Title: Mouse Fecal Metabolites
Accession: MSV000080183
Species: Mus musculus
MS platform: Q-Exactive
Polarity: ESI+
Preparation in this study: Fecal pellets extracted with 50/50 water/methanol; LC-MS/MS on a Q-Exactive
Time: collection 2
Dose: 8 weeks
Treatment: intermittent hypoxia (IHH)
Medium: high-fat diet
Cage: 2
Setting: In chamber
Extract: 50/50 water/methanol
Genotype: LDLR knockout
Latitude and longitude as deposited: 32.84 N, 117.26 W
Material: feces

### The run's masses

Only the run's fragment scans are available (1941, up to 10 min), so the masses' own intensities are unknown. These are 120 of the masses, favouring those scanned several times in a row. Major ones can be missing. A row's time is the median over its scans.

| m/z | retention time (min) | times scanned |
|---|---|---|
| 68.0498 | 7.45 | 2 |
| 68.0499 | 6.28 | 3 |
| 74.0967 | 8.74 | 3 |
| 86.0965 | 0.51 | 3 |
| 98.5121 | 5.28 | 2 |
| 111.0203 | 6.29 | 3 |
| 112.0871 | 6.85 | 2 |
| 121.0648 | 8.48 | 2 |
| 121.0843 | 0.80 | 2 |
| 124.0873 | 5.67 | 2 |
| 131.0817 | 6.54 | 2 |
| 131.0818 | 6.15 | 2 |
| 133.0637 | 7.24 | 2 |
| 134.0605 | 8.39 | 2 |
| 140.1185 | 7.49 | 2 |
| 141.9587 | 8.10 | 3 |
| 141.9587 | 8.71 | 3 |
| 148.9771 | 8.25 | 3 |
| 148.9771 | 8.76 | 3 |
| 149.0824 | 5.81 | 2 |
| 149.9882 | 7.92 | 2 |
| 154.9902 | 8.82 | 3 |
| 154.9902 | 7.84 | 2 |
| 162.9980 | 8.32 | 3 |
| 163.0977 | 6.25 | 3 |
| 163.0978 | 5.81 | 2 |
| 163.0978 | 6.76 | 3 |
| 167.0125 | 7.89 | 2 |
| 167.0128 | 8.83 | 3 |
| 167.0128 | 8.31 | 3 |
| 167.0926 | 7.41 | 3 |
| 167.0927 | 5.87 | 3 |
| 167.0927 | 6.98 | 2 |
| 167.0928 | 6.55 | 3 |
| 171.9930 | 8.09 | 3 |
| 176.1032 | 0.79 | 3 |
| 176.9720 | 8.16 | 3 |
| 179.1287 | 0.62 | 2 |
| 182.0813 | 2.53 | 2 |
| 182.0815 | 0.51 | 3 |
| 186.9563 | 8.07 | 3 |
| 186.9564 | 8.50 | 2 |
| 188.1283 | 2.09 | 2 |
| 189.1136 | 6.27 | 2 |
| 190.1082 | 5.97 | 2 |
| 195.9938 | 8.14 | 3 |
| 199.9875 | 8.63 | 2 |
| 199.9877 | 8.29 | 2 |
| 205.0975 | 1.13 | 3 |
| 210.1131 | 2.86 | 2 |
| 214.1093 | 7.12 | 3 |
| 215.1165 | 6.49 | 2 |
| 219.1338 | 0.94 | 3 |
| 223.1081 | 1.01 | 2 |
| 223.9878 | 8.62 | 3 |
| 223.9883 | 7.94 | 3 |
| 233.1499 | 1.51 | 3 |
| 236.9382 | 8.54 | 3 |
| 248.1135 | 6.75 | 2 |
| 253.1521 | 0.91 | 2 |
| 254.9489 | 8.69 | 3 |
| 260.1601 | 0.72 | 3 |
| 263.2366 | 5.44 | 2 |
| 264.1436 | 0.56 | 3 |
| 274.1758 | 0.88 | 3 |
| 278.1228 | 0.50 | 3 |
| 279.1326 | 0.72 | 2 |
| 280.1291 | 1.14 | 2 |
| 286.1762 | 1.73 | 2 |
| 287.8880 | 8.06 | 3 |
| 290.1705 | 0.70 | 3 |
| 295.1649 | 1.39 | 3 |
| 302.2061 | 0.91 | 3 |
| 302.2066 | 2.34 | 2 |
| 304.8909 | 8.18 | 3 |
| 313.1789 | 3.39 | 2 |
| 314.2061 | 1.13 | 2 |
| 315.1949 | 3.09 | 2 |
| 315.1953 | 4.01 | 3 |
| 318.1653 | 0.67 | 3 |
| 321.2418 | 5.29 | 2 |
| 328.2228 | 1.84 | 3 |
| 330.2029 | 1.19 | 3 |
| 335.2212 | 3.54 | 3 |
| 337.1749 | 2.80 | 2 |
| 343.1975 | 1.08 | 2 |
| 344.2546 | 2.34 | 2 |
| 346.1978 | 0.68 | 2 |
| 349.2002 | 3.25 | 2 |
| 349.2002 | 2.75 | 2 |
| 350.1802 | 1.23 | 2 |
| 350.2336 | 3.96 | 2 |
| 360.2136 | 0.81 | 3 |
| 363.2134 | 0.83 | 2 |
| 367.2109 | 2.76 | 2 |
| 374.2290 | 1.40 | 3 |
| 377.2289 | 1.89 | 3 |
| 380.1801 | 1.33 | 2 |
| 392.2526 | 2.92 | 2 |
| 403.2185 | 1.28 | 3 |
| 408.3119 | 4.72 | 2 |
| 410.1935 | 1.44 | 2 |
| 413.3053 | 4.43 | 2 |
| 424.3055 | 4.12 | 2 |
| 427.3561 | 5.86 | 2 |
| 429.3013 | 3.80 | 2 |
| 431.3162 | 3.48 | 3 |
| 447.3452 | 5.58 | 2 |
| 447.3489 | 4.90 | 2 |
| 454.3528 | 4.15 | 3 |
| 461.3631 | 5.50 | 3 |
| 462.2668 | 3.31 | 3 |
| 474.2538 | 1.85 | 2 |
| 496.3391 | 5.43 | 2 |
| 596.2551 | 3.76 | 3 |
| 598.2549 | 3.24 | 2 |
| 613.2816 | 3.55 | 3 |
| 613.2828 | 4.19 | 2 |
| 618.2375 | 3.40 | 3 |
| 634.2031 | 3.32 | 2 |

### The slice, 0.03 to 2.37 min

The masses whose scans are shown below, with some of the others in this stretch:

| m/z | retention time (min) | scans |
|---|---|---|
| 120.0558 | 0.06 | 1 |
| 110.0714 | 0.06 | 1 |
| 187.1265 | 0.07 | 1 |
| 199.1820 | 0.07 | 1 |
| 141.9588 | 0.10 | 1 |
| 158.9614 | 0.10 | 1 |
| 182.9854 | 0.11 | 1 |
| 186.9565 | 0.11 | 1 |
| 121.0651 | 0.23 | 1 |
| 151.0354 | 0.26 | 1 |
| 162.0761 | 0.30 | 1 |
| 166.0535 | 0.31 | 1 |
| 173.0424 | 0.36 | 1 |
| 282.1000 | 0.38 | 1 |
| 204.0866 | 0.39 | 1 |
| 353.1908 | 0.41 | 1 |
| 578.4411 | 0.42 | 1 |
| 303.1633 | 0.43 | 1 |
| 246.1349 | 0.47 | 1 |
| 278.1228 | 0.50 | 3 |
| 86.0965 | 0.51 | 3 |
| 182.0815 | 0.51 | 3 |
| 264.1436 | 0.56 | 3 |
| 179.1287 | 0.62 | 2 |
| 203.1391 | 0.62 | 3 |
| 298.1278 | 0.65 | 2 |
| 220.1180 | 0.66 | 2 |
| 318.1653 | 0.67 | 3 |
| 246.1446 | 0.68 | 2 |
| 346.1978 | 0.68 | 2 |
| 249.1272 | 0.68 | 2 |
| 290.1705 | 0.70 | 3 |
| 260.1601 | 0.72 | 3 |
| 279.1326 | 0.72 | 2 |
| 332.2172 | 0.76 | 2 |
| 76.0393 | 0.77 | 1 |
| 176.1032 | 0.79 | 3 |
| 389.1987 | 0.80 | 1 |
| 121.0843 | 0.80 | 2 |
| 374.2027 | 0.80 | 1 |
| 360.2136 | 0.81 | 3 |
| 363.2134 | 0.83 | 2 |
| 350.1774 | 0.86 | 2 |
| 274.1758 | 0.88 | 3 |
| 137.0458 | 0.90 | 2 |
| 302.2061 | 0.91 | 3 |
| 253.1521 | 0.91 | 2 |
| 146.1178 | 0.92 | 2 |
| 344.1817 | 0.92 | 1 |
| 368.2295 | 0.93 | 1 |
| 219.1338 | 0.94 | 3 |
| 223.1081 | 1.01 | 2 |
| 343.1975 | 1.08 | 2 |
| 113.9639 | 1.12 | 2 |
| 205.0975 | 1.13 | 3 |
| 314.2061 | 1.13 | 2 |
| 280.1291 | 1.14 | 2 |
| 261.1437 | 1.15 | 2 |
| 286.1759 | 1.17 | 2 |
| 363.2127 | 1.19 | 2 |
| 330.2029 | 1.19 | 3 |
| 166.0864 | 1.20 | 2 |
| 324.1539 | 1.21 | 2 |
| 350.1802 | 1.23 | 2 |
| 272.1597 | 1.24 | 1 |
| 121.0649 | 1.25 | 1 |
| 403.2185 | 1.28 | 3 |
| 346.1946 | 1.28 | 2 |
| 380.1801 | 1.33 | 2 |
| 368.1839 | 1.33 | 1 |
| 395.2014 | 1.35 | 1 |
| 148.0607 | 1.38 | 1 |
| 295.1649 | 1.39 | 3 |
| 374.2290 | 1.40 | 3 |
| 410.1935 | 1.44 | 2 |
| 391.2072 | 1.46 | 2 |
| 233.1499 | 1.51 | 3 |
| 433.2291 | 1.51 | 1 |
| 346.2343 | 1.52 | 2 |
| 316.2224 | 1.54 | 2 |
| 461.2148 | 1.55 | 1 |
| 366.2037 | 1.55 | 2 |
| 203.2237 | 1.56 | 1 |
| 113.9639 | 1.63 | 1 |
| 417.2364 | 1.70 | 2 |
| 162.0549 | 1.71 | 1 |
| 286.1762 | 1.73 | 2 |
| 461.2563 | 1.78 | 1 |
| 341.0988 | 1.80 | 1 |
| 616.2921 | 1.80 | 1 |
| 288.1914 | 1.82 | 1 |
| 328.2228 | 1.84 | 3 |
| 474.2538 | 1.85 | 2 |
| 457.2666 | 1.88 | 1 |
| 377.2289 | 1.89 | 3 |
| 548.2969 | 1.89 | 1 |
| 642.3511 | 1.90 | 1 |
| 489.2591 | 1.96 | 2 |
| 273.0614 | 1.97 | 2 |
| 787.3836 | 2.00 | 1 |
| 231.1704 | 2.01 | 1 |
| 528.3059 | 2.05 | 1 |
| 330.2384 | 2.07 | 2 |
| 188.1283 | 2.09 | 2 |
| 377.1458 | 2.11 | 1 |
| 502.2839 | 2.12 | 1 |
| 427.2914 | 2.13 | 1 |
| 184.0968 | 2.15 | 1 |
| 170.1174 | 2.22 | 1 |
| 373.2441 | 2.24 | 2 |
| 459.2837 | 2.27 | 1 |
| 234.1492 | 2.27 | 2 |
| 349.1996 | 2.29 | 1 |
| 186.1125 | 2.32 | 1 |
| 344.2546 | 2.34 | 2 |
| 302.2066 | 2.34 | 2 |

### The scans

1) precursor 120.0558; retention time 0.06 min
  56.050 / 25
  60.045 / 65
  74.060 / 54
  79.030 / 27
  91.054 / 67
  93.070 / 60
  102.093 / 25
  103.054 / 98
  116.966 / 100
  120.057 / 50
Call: The ion is C6H6N3+. This scan alone may not settle the call. Much of the strong signal is not assigned to this ion.

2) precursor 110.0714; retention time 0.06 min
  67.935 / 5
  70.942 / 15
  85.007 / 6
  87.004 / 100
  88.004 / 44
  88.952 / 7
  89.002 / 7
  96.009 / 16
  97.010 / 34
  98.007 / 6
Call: The ion is C5H8N3+. This scan alone may not settle the call. Much of the strong signal is not assigned to this ion.

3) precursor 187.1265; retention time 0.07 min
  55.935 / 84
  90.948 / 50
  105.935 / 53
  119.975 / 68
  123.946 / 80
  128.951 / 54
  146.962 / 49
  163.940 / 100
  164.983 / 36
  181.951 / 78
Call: Likely inorganic or metal-containing ion.

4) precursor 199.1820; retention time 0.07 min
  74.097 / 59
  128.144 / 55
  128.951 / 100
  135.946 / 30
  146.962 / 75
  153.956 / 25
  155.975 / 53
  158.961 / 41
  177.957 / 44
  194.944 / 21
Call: By mass alone: 128.144 C8H18N+, 74.097 C4H12N+.

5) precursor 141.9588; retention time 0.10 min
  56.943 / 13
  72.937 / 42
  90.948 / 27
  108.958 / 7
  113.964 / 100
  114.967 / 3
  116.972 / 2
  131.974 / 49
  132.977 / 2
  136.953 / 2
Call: Likely inorganic or metal-containing ion.

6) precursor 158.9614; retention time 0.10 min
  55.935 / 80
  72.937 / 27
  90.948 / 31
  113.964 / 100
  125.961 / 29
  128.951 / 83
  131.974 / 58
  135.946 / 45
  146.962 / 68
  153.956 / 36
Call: Likely salt cluster ion.

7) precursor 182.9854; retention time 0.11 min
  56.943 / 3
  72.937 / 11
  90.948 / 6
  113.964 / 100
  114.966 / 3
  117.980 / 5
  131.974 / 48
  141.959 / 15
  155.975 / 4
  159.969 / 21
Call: Likely inorganic or metal-containing ion.

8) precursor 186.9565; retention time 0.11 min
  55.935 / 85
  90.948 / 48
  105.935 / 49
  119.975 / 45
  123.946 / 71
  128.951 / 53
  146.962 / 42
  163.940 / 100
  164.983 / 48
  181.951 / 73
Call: Likely inorganic or metal-containing ion.

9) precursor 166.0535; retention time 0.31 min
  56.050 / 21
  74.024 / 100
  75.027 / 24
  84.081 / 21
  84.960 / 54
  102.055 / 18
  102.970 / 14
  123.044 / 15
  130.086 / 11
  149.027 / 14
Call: Likely Methionine sulfoxide, C[S+]([O-])CCC(N)C(=O)O (C5H11NO3S, [M+H]+).
Peak assignments:
- 56.050 = C3H6N+
- 74.024 = C2H4NO2+ (loss of C3H8OS)
- 84.081 = C5H10N+ (loss of H2O3S)
- 102.055 = C4H8NO2+ from *CCC(N)C(=O)O
- 149.027 = C5H9O3S+ (loss of NH3)
Possible structures for C5H11NO3S [M+H]+ (probability):
- Methionine sulfoxide, C[S+]([O-])CCC(N)C(=O)O 0.81
- none of these 0.19

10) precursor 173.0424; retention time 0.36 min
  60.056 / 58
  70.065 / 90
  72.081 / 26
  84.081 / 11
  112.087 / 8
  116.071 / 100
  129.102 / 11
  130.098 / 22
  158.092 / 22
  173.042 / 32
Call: Unassigned.

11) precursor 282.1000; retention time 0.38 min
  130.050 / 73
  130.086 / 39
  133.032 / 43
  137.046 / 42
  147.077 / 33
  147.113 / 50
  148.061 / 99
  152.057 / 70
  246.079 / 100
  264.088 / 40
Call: Likely formula C10H19NO6S ([M+H]+, ion C10H20NO6S+).
Peak assignments:
- 130.050 = C5H8NO3+
- 130.086 = C6H12NO2+
- 133.032 = C5H9O2S+
- 148.061 = C5H10NO4+
- 246.079 = C10H16NO4S+ (loss of 2 H2O)
Possible structures for C10H19NO6S [M+H]+ (probability):
- CSCCC(NC(=O)C(O)CC(O)CO)C(=O)O (in silico) 0.08
- CSCCC(NCC(=O)C(O)C(O)CO)C(=O)O 0.05
- none of these 0.87

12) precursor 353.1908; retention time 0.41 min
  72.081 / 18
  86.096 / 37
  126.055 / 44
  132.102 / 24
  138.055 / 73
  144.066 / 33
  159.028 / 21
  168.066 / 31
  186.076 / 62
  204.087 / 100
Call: By mass alone: 144.066 C6H10NO3+, 86.096 C5H12N+, 72.081 C4H10N+.

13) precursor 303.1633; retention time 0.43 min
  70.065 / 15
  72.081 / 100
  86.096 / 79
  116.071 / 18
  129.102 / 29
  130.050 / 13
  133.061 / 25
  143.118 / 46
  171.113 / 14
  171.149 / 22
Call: By mass alone: 116.071 C5H10NO2+, 86.096 C5H12N+, 72.081 C4H10N+, 70.065 C4H8N+.

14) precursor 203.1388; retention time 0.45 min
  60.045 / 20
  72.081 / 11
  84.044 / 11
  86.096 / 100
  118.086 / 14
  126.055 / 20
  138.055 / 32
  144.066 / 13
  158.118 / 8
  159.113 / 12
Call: Likely formula C9H18N2O3 ([M+H]+, ion C9H19N2O3+). Class: Carboxylic acids and derivatives.
Peak assignments:
- 60.045 = C2H6NO+
- 72.081 = C4H10N+
- 84.044 = C4H6NO+
- 86.096 = C5H12N+
- 118.086 = C5H12NO2+ (loss of C4H7NO)
- 126.055 = C6H8NO2+
- 144.066 = C6H10NO3+ (loss of C3H9N)
- 158.118 = C8H16NO2+ (loss of CH3NO)
- 159.113 = C7H15N2O2+ (loss of C2H4O)

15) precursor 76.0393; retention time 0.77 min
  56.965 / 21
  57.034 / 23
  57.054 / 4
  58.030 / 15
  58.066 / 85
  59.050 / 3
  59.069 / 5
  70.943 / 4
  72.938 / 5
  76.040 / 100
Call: The ion is C2H6NO2+. May be an in-source fragment. Much of the strong signal is not assigned to this ion.

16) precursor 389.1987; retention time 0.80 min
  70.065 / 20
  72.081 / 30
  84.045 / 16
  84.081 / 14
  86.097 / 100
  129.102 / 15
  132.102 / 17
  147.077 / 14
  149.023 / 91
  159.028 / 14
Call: By mass alone: 147.077 C5H11N2O3+, 86.097 C5H12N+, 84.081 C5H10N+, 84.045 C4H6NO+, 72.081 C4H10N+, 70.065 C4H8N+.

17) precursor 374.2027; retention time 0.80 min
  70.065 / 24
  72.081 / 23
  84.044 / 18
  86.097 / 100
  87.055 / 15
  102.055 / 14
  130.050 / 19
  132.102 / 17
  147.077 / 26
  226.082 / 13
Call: Likely formula C15H27N5O6 ([M+H]+, ion C15H28N5O6+). This scan alone may not settle the call.
Peak assignments:
- 70.065 = C4H8N+
- 72.081 = C4H10N+
- 84.044 = C4H6NO+
- 86.097 = C5H12N+
- 87.055 = C3H7N2O+
- 102.055 = C4H8NO2+
- 130.050 = C5H8NO3+
- 132.102 = C6H14NO2+
- 147.077 = C5H11N2O3+
- 226.082 = C9H12N3O4+

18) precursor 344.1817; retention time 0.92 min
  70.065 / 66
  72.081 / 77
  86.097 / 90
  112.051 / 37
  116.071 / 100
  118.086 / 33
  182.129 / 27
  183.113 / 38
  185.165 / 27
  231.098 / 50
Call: Tentatively Leu-Asp-Pro, CC(C)CC(N)C(=O)NC(CC(=O)O)C(=O)N1CCCC1C(=O)O or a related isomer (C15H25N3O6, [M+H]+).
Peak assignments:
- 70.065 = C4H8N+
- 72.081 = C4H10N+
- 86.097 = C5H12N+
- 112.051 = C4H6N3O+
- 116.071 = C5H10NO2+
- 118.086 = C5H12NO2+
- 182.129 = C9H16N3O+
- 183.113 = C9H15N2O2+
- 185.165 = C10H21N2O+
- 231.098 = C9H15N2O5+
Possible structures for C15H25N3O6 [M+H]+ (probability):
- Leu-Asp-Pro, CC(C)CC(N)C(=O)NC(CC(=O)O)C(=O)N1CCCC1C(=O)O 0.18
- Ile-Asp-Pro, CCC(C)C(N)C(=O)NC(CC(=O)O)C(=O)N1CCCC1C(=O)O 0.08
- none of these 0.74

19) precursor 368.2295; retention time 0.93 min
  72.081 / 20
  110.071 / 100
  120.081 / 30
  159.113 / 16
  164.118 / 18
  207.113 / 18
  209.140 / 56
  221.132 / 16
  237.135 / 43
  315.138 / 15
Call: Likely formula C17H29N5O4 ([M+H]+, ion C17H30N5O4+).
Peak assignments:
- 72.081 = C4H10N+
- 110.071 = C5H8N3+
- 120.081 = C8H10N+
- 159.113 = C7H15N2O2+
- 164.118 = C9H14N3+
- 207.113 = C11H15N2O2+
- 209.140 = C10H17N4O+
- 237.135 = C11H17N4O2+
Possible structures for C17H29N5O4 [M+H]+ (probability):
- CCC(C)C(NC(=O)C(NC(=O)C(N)Cc1cnc[nH]1)C(C)C)C(=O)O 0.17
- CC(C)CC(NC(=O)C(NC(=O)C(N)Cc1cnc[nH]1)C(C)C)C(=O)O 0.06
- none of these 0.77

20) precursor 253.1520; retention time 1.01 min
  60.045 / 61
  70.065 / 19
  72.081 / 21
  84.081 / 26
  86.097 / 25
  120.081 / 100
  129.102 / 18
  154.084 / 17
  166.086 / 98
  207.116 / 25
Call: By mass alone: 86.097 C5H12N+, 84.081 C5H10N+, 72.081 C4H10N+, 70.065 C4H8N+, 60.045 C2H6NO+.

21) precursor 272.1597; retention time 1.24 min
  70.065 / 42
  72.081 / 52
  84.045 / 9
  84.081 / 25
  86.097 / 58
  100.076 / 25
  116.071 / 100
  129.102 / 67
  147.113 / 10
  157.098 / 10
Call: Likely formula C12H21N3O4 ([M+H]+, ion C12H22N3O4+).
Peak assignments:
- 70.065 = C4H8N+
- 72.081 = C4H10N+
- 84.045 = C4H6NO+
- 84.081 = C5H10N+
- 86.097 = C5H12N+
- 100.076 = C5H10NO+
- 116.071 = C5H10NO2+
- 129.102 = C6H13N2O+
- 147.113 = C6H15N2O2+
- 157.098 = C7H13N2O2+
Possible structures for C12H21N3O4 [M+H]+ (probability):
- Gly-Val-Pro, CC(C)C(NC(=O)CN)C(=O)N1CCCC1C(=O)O 0.08
- CCC(C)C(NC(N)=O)C(=O)N1CCCC1C(=O)O (in silico) 0.03
- none of these 0.89

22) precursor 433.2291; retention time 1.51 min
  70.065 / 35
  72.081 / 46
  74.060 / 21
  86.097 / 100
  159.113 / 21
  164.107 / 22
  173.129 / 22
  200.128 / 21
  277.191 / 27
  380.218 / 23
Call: Likely formula C18H32N4O8 ([M+H]+, ion C18H33N4O8+). This scan alone may not settle the call.
Peak assignments:
- 70.065 = C4H8N+
- 72.081 = C4H10N+
- 74.060 = C3H8NO+
- 86.097 = C5H12N+
- 159.113 = C7H15N2O2+
- 164.107 = C10H14NO+
- 173.129 = C8H17N2O2+
- 200.128 = C10H18NO3+
- 277.191 = C16H25N2O2+

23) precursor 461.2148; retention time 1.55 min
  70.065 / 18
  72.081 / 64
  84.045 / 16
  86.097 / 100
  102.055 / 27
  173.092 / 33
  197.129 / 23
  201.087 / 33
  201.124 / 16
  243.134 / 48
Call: By mass alone: 102.055 C4H8NO2+, 86.097 C5H12N+, 84.045 C4H6NO+, 72.081 C4H10N+, 70.065 C4H8N+.

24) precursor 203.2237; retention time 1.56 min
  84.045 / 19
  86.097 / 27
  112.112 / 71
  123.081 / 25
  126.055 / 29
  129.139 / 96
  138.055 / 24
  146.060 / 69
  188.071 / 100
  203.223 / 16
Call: The ion is C10H27N4+. Much of the strong signal is not assigned to this ion.

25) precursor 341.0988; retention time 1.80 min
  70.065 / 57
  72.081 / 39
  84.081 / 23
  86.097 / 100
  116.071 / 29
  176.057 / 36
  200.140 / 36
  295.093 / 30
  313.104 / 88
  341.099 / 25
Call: Likely formula C15H12N6O4 ([M+H]+, ion C15H13N6O4+).

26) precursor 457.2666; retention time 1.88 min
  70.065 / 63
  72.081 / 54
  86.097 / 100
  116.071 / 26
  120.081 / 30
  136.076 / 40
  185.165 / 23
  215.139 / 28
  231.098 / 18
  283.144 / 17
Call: Likely formula C21H36N4O7 ([M+H]+, ion C21H37N4O7+).
Peak assignments:
- 70.065 = C4H8N+
- 72.081 = C4H10N+
- 86.097 = C5H12N+
- 116.071 = C5H10NO2+
- 120.081 = C8H10N+
- 136.076 = C8H10NO+
- 185.165 = C10H21N2O+
- 215.139 = C10H19N2O3+
- 231.098 = C9H15N2O5+

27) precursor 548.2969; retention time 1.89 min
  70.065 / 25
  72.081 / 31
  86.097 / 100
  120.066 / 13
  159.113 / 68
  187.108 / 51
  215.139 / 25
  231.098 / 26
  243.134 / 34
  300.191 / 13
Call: Likely formula C23H41N5O10 ([M+H]+, ion C23H42N5O10+). Class: Carboxylic acids and derivatives.
Peak assignments:
- 70.065 = C4H8N+
- 72.081 = C4H10N+
- 86.097 = C5H12N+
- 120.066 = C4H10NO3+
- 159.113 = C7H15N2O2+
- 187.108 = C8H15N2O3+
- 215.139 = C10H19N2O3+
- 231.098 = C9H15N2O5+
- 243.134 = C11H19N2O4+
- 300.191 = C14H26N3O4+
Possible structures for C23H41N5O10 [M+H]+ (probability):
- CC(C)CC(NC(=O)C(NC(=O)C(N)CO)C(C)C)C(=O)NC(CCC(=O)O)C(=O)NC(C(=O)O)C(C)O (in silico) 0.14
- none of these 0.86

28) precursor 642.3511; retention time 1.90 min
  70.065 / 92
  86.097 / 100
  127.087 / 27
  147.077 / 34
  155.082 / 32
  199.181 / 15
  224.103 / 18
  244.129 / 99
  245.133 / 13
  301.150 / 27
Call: Likely formula C28H47N7O10 ([M+H]+, ion C28H48N7O10+).
Peak assignments:
- 70.065 = C4H8N+
- 86.097 = C5H12N+
- 127.087 = C6H11N2O+
- 147.077 = C5H11N2O3+
- 155.082 = C7H11N2O2+
- 199.181 = C11H23N2O+
- 224.103 = C10H14N3O3+
- 244.129 = C10H18N3O4+

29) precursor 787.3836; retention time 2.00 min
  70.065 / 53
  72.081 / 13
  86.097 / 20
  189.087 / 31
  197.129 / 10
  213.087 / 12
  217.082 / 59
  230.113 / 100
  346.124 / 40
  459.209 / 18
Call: Likely formula C33H54N8O14 ([M+H]+, ion C33H55N8O14+). Class: Carboxylic acids and derivatives.
Peak assignments:
- 70.065 = C4H8N+
- 72.081 = C4H10N+
- 86.097 = C5H12N+
- 189.087 = C7H13N2O4+
- 197.129 = C10H17N2O2+
- 213.087 = C9H13N2O4+
- 230.113 = C9H16N3O4+
Possible structures for C33H54N8O14 [M+H]+ (probability):
- CCC(C)C(NC(=O)C(CCC(=O)O)NC(=O)C(CCC(=O)O)NC(=O)C(N)CO)C(=O)NC(C(=O)N1CCCC1C(=O)NC(CC(N)=O)C(=O)O)C(C)C (in silico) 0.11
- none of these 0.89

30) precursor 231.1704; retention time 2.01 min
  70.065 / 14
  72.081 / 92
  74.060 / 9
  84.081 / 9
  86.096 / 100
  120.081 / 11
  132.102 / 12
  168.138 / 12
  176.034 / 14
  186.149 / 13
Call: Formula C11H22N2O3, ion [M+H]+. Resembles ValylIsoleucine (CCC(C)C(NC(=O)C(N)C(C)C)C(=O)O) but not peak for peak; possibly an isomer. Ambiguous: Leucylvaline (CC(C)CC(N)C(=O)NC(C(=O)O)C(C)C) fits too.
Peak assignments:
- 70.065 = C4H8N+
- 72.081 = C4H10N+
- 74.060 = C3H8NO+
- 84.081 = C5H10N+
- 86.096 = C5H12N+
- 132.102 = C6H14NO2+ (loss of C5H9NO)

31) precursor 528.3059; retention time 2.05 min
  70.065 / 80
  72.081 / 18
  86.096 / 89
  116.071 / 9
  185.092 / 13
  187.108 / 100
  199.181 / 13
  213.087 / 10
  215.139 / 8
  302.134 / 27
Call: Best ion formula, uncertain: C24H42N5O8+.
Peak assignments:
- 70.065 = C4H8N+
- 72.081 = C4H10N+
- 86.096 = C5H12N+
- 116.071 = C5H10NO2+
- 185.092 = C8H13N2O3+
- 187.108 = C8H15N2O3+
- 199.181 = C11H23N2O+
- 213.087 = C9H13N2O4+
- 215.139 = C10H19N2O3+
- 302.134 = C12H20N3O6+

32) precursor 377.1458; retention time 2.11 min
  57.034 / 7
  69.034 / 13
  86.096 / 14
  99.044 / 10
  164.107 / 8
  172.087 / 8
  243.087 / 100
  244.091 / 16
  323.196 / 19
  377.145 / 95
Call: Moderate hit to Riboflavin, Cc1cc2nc3c(=O)[nH]c(=O)nc-3n(CC(O)C(O)C(O)CO)c2cc1C; C17H20N4O6 as [M+H]+. The formula is firmer than the structure. Belongs to Pteridines and derivatives.
Peak assignments:
- 57.034 = C3H5O+
- 69.034 = C4H5O+
- 99.044 = C5H7O2+
- 172.087 = C10H10N3+
- 377.145 = C17H21N4O6+ precursor

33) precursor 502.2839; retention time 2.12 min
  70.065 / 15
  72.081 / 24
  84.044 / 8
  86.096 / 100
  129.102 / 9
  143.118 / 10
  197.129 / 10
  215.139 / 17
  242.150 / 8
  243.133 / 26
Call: Best ion formula, uncertain: C22H40N5O8+.
Peak assignments:
- 70.065 = C4H8N+
- 72.081 = C4H10N+
- 84.044 = C4H6NO+
- 86.096 = C5H12N+
- 129.102 = C6H13N2O+
- 143.118 = C7H15N2O+
- 197.129 = C10H17N2O2+
- 215.139 = C10H19N2O3+
- 242.150 = C11H20N3O3+
- 243.133 = C11H19N2O4+

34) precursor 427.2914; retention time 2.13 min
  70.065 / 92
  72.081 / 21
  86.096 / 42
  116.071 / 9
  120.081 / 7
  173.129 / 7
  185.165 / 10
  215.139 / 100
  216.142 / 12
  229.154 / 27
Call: Likely formula C21H38N4O5 ([M+H]+, ion C21H39N4O5+). Class: Polypeptides.
Peak assignments:
- 70.065 = C4H8N+
- 72.081 = C4H10N+
- 86.096 = C5H12N+
- 116.071 = C5H10NO2+
- 120.081 = C8H10N+
- 173.129 = C8H17N2O2+
- 185.165 = C10H21N2O+
- 215.139 = C10H19N2O3+
- 229.154 = C11H21N2O3+
Possible structures for C21H38N4O5 [M+H]+ (probability):
- CC(C)CC(NC(=O)C(N)C(C)C)C(=O)N1CCCC1C(=O)NC(C(=O)O)C(C)C 0.15
- CCC(C)C(NC(=O)C(N)C(C)C)C(=O)N1CCCC1C(=O)NC(C(=O)O)C(C)C (in silico) 0.07
- none of these 0.78

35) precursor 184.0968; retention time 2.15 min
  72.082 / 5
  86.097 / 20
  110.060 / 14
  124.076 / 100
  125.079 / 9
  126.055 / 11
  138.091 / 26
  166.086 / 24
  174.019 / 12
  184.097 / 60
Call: Likely formula C9H13NO3 ([M+H]+, ion C9H14NO3+).
Peak assignments:
- 72.082 = C4H10N+
- 86.097 = C5H12N+ (loss of C4H2O3)
- 110.060 = C6H8NO+ (loss of C3H6O2)
- 124.076 = C7H10NO+ (loss of C2H4O2)
- 126.055 = C6H8NO2+ (loss of C3H6O)
- 138.091 = C8H12NO+ (loss of CH2O2)
- 166.086 = C9H12NO2+ (loss of H2O)
- 184.097 = C9H14NO3+ precursor
Possible structures for C9H13NO3 [M+H]+ (probability):
- CC1(C)OC(=O)C2C(=O)NCCC21 0.07
- O=C(O)CC12CCCN1C(=O)CC2 (in silico) 0.04
- none of these 0.89

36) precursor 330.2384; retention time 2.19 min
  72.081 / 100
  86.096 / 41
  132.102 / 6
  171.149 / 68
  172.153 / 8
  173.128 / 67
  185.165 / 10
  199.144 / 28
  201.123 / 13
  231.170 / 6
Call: Likely formula C16H31N3O4 ([M+H]+, ion C16H32N3O4+).
Peak assignments:
- 72.081 = C4H10N+
- 86.096 = C5H12N+
- 132.102 = C6H14NO2+
- 171.149 = C9H19N2O+
- 173.128 = C8H17N2O2+
- 185.165 = C10H21N2O+
- 199.144 = C10H19N2O2+
- 201.123 = C9H17N2O3+
- 231.170 = C11H23N2O3+ (loss of C5H9NO)

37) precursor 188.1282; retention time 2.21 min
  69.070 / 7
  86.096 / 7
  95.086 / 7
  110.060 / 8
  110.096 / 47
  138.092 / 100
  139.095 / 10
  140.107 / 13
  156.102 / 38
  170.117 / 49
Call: Likely formula C9H17NO3 ([M+H]+, ion C9H18NO3+).
Peak assignments:
- 69.070 = C5H9+
- 86.096 = C5H12N+
- 95.086 = C7H11+ (loss of C2H7NO3)
- 110.060 = C6H8NO+
- 110.096 = C7H12N+ (loss of C2H6O3)
- 138.092 = C8H12NO+
- 140.107 = C8H14NO+ (loss of CH4O2)
- 156.102 = C8H14NO2+ (loss of CH4O)
- 170.117 = C9H16NO2+ (loss of H2O)

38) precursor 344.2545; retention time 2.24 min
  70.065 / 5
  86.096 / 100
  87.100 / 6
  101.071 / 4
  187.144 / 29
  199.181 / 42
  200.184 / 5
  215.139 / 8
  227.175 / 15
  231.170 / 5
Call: Likely formula C17H33N3O4 ([M+H]+, ion C17H34N3O4+).
Peak assignments:
- 70.065 = C4H8N+
- 86.096 = C5H12N+
- 101.071 = C4H9N2O+
- 187.144 = C9H19N2O2+
- 199.181 = C11H23N2O+
- 215.139 = C10H19N2O3+
- 227.175 = C12H23N2O2+
- 231.170 = C11H23N2O3+
Possible structures for C17H33N3O4 [M+H]+ (probability):
- Leu-Leu-Val, CC(C)CC(N)C(=O)NC(CC(C)C)C(=O)NC(C(=O)O)C(C)C 0.05
- Ile-Leu-Val, CCC(C)C(N)C(=O)NC(CC(C)C)C(=O)NC(C(=O)O)C(C)C 0.03
- Leu-Ile-Val, CCC(C)C(NC(=O)C(N)CC(C)C)C(=O)NC(C(=O)O)C(C)C 0.03
- none of these 0.89

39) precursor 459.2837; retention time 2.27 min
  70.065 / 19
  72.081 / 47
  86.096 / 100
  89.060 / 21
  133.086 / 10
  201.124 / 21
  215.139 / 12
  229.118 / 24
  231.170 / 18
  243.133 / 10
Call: Likely formula C21H38N4O7 ([M+H]+, ion C21H39N4O7+). Class: Polypeptides.
Peak assignments:
- 70.065 = C4H8N+
- 72.081 = C4H10N+
- 86.096 = C5H12N+
- 89.060 = C4H9O2+
- 133.086 = C6H13O3+
- 201.124 = C9H17N2O3+
- 215.139 = C10H19N2O3+
- 229.118 = C10H17N2O4+
- 231.170 = C11H23N2O3+
- 243.133 = C11H19N2O4+
Possible structures for C21H38N4O7 [M+H]+ (probability):
- CC(C)CC(NC(=O)C(NC(=O)C(N)CCC(=O)O)C(C)C)C(=O)NC(C(=O)O)C(C)C (in silico) 0.16
- none of these 0.84

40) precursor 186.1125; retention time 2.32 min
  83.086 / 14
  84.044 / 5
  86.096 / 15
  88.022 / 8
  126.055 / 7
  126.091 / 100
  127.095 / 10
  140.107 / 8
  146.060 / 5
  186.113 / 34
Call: Likely formula C9H15NO3 ([M+H]+, ion C9H16NO3+).
Peak assignments:
- 83.086 = C6H11+
- 84.044 = C4H6NO+
- 86.096 = C5H12N+
- 126.055 = C6H8NO2+ (loss of C3H8O)
- 126.091 = C7H12NO+ (loss of C2H4O2)
- 140.107 = C8H14NO+ (loss of CH2O2)
- 186.113 = C9H16NO3+ precursor

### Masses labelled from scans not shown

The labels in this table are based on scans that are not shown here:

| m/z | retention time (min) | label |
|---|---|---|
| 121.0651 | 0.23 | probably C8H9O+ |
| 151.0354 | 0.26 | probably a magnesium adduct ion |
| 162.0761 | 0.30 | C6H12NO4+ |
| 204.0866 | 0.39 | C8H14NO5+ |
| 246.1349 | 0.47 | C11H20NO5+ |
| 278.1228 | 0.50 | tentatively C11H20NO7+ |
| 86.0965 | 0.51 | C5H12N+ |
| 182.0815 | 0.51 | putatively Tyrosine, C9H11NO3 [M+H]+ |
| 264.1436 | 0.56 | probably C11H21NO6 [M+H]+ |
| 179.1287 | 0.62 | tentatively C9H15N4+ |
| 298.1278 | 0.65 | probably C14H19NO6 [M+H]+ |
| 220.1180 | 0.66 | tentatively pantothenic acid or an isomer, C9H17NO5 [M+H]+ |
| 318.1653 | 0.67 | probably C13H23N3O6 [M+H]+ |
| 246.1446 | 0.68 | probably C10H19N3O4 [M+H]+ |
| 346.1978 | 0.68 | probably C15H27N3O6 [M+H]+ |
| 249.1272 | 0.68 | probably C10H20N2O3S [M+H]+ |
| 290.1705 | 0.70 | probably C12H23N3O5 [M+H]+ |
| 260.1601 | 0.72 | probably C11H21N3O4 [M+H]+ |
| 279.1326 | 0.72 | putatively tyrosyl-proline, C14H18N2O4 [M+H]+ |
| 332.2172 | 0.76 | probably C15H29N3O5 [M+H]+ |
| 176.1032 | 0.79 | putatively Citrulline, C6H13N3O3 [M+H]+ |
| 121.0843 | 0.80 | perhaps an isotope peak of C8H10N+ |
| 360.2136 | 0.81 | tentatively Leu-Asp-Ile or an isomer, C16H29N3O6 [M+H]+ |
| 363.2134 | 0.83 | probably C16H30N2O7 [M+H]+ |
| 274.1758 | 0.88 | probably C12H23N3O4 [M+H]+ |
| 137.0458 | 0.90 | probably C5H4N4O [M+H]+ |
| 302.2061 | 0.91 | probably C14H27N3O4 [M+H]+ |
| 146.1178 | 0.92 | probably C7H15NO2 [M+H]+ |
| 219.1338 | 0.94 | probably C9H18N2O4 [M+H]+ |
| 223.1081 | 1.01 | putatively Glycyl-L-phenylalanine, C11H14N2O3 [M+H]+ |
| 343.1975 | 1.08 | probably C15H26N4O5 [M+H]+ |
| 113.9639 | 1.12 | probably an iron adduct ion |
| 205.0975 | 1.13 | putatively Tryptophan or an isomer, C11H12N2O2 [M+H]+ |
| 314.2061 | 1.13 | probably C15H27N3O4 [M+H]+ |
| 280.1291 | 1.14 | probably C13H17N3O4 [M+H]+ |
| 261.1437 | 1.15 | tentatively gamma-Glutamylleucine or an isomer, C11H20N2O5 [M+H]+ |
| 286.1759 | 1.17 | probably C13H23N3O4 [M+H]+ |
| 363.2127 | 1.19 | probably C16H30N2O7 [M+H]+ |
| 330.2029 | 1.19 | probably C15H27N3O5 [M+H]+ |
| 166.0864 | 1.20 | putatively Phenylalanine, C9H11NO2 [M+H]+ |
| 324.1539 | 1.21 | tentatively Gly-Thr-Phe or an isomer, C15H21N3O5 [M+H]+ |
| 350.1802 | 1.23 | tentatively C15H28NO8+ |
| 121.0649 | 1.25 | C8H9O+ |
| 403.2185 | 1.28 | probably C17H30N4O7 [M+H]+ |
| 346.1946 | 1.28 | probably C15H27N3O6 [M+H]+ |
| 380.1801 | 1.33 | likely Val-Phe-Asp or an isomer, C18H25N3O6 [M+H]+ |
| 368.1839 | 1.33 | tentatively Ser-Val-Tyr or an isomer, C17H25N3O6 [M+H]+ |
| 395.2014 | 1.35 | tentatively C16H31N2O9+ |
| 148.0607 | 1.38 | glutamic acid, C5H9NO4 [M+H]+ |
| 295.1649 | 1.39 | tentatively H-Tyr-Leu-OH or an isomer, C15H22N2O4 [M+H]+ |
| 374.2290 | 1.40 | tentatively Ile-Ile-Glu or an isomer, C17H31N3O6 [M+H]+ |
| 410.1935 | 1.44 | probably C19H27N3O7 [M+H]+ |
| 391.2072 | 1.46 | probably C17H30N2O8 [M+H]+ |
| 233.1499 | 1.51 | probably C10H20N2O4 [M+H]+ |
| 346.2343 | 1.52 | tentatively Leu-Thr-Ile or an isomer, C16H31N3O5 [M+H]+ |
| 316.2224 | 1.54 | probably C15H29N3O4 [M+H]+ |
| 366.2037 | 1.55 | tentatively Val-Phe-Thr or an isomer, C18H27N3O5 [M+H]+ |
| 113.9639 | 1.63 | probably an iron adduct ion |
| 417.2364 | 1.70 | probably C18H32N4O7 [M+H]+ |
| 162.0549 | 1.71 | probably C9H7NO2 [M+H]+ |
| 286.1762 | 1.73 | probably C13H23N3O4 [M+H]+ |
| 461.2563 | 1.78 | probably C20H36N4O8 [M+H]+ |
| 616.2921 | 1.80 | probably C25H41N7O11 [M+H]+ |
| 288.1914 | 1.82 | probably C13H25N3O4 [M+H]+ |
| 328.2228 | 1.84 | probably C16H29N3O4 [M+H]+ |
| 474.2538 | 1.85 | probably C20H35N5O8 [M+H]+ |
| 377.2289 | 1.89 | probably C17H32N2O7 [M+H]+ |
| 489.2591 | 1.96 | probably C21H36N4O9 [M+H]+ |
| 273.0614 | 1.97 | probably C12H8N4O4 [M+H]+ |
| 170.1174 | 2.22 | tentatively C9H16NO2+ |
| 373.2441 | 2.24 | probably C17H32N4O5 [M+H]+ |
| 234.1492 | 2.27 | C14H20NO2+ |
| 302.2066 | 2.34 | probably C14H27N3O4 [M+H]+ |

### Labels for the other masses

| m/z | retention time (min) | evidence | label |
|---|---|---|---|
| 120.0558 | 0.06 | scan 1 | probably C6H6N3+ (the spectrum may be mixed) |
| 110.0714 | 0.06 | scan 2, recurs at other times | probably C5H8N3+ (the spectrum may be mixed) (perhaps background, or a peak's tail) |
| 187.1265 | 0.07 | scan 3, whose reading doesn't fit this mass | not assigned |
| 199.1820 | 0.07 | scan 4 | not assigned |
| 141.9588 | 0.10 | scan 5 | probably an inorganic or metal-containing ion |
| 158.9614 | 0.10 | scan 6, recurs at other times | probably a salt cluster ion (perhaps background, or a peak's tail) |
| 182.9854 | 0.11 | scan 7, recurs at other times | probably an inorganic or metal-containing ion (perhaps background, or a peak's tail) |
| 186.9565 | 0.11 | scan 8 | probably an inorganic or metal-containing ion |
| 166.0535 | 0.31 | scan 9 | likely Methionine sulfoxide, C5H11NO3S [M+H]+ |
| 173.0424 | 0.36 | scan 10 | not assigned |
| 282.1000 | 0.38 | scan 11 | probably C10H19NO6S [M+H]+ |
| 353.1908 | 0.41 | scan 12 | not assigned |
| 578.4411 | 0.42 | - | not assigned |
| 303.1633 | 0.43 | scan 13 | not assigned |
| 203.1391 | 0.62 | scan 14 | probably C9H18N2O3 [M+H]+ |
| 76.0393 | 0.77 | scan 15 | probably C2H6NO2+ (the spectrum may be mixed) |
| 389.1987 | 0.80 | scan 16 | not assigned |
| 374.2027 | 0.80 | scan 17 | probably C15H27N5O6 [M+H]+ |
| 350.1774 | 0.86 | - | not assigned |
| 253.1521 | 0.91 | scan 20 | not assigned |
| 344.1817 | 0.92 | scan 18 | tentatively Leu-Asp-Pro or an isomer, C15H25N3O6 [M+H]+ |
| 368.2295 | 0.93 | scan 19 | probably C17H29N5O4 [M+H]+ |
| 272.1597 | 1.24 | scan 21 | probably C12H21N3O4 [M+H]+ |
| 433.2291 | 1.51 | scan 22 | probably C18H32N4O8 [M+H]+ |
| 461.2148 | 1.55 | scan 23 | not assigned |
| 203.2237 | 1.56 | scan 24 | probably C10H27N4+ (the spectrum may be mixed) |
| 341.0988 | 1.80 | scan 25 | probably C15H12N6O4 [M+H]+ |
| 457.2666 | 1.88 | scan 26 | probably C21H36N4O7 [M+H]+ |
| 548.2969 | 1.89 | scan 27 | probably C23H41N5O10 [M+H]+ |
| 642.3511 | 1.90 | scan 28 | probably C28H47N7O10 [M+H]+ |
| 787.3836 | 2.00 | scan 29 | probably C33H54N8O14 [M+H]+ |
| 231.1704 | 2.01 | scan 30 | tentatively ValylIsoleucine or an isomer, C11H22N2O3 [M+H]+ |
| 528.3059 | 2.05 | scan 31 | tentatively C24H42N5O8+ |
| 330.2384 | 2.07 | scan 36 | probably C16H31N3O4 [M+H]+ |
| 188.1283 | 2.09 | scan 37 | probably C9H17NO3 [M+H]+ |
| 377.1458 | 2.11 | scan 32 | tentatively Riboflavin or an isomer, C17H20N4O6 [M+H]+ |
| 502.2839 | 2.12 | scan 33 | tentatively C22H40N5O8+ |
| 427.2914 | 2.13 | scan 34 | probably C21H38N4O5 [M+H]+ |
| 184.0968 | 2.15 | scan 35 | probably C9H13NO3 [M+H]+ |
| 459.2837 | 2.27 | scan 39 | probably C21H38N4O7 [M+H]+ |
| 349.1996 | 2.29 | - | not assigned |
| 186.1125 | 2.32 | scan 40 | probably C9H15NO3 [M+H]+ |
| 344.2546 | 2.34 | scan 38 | probably C17H33N3O4 [M+H]+ |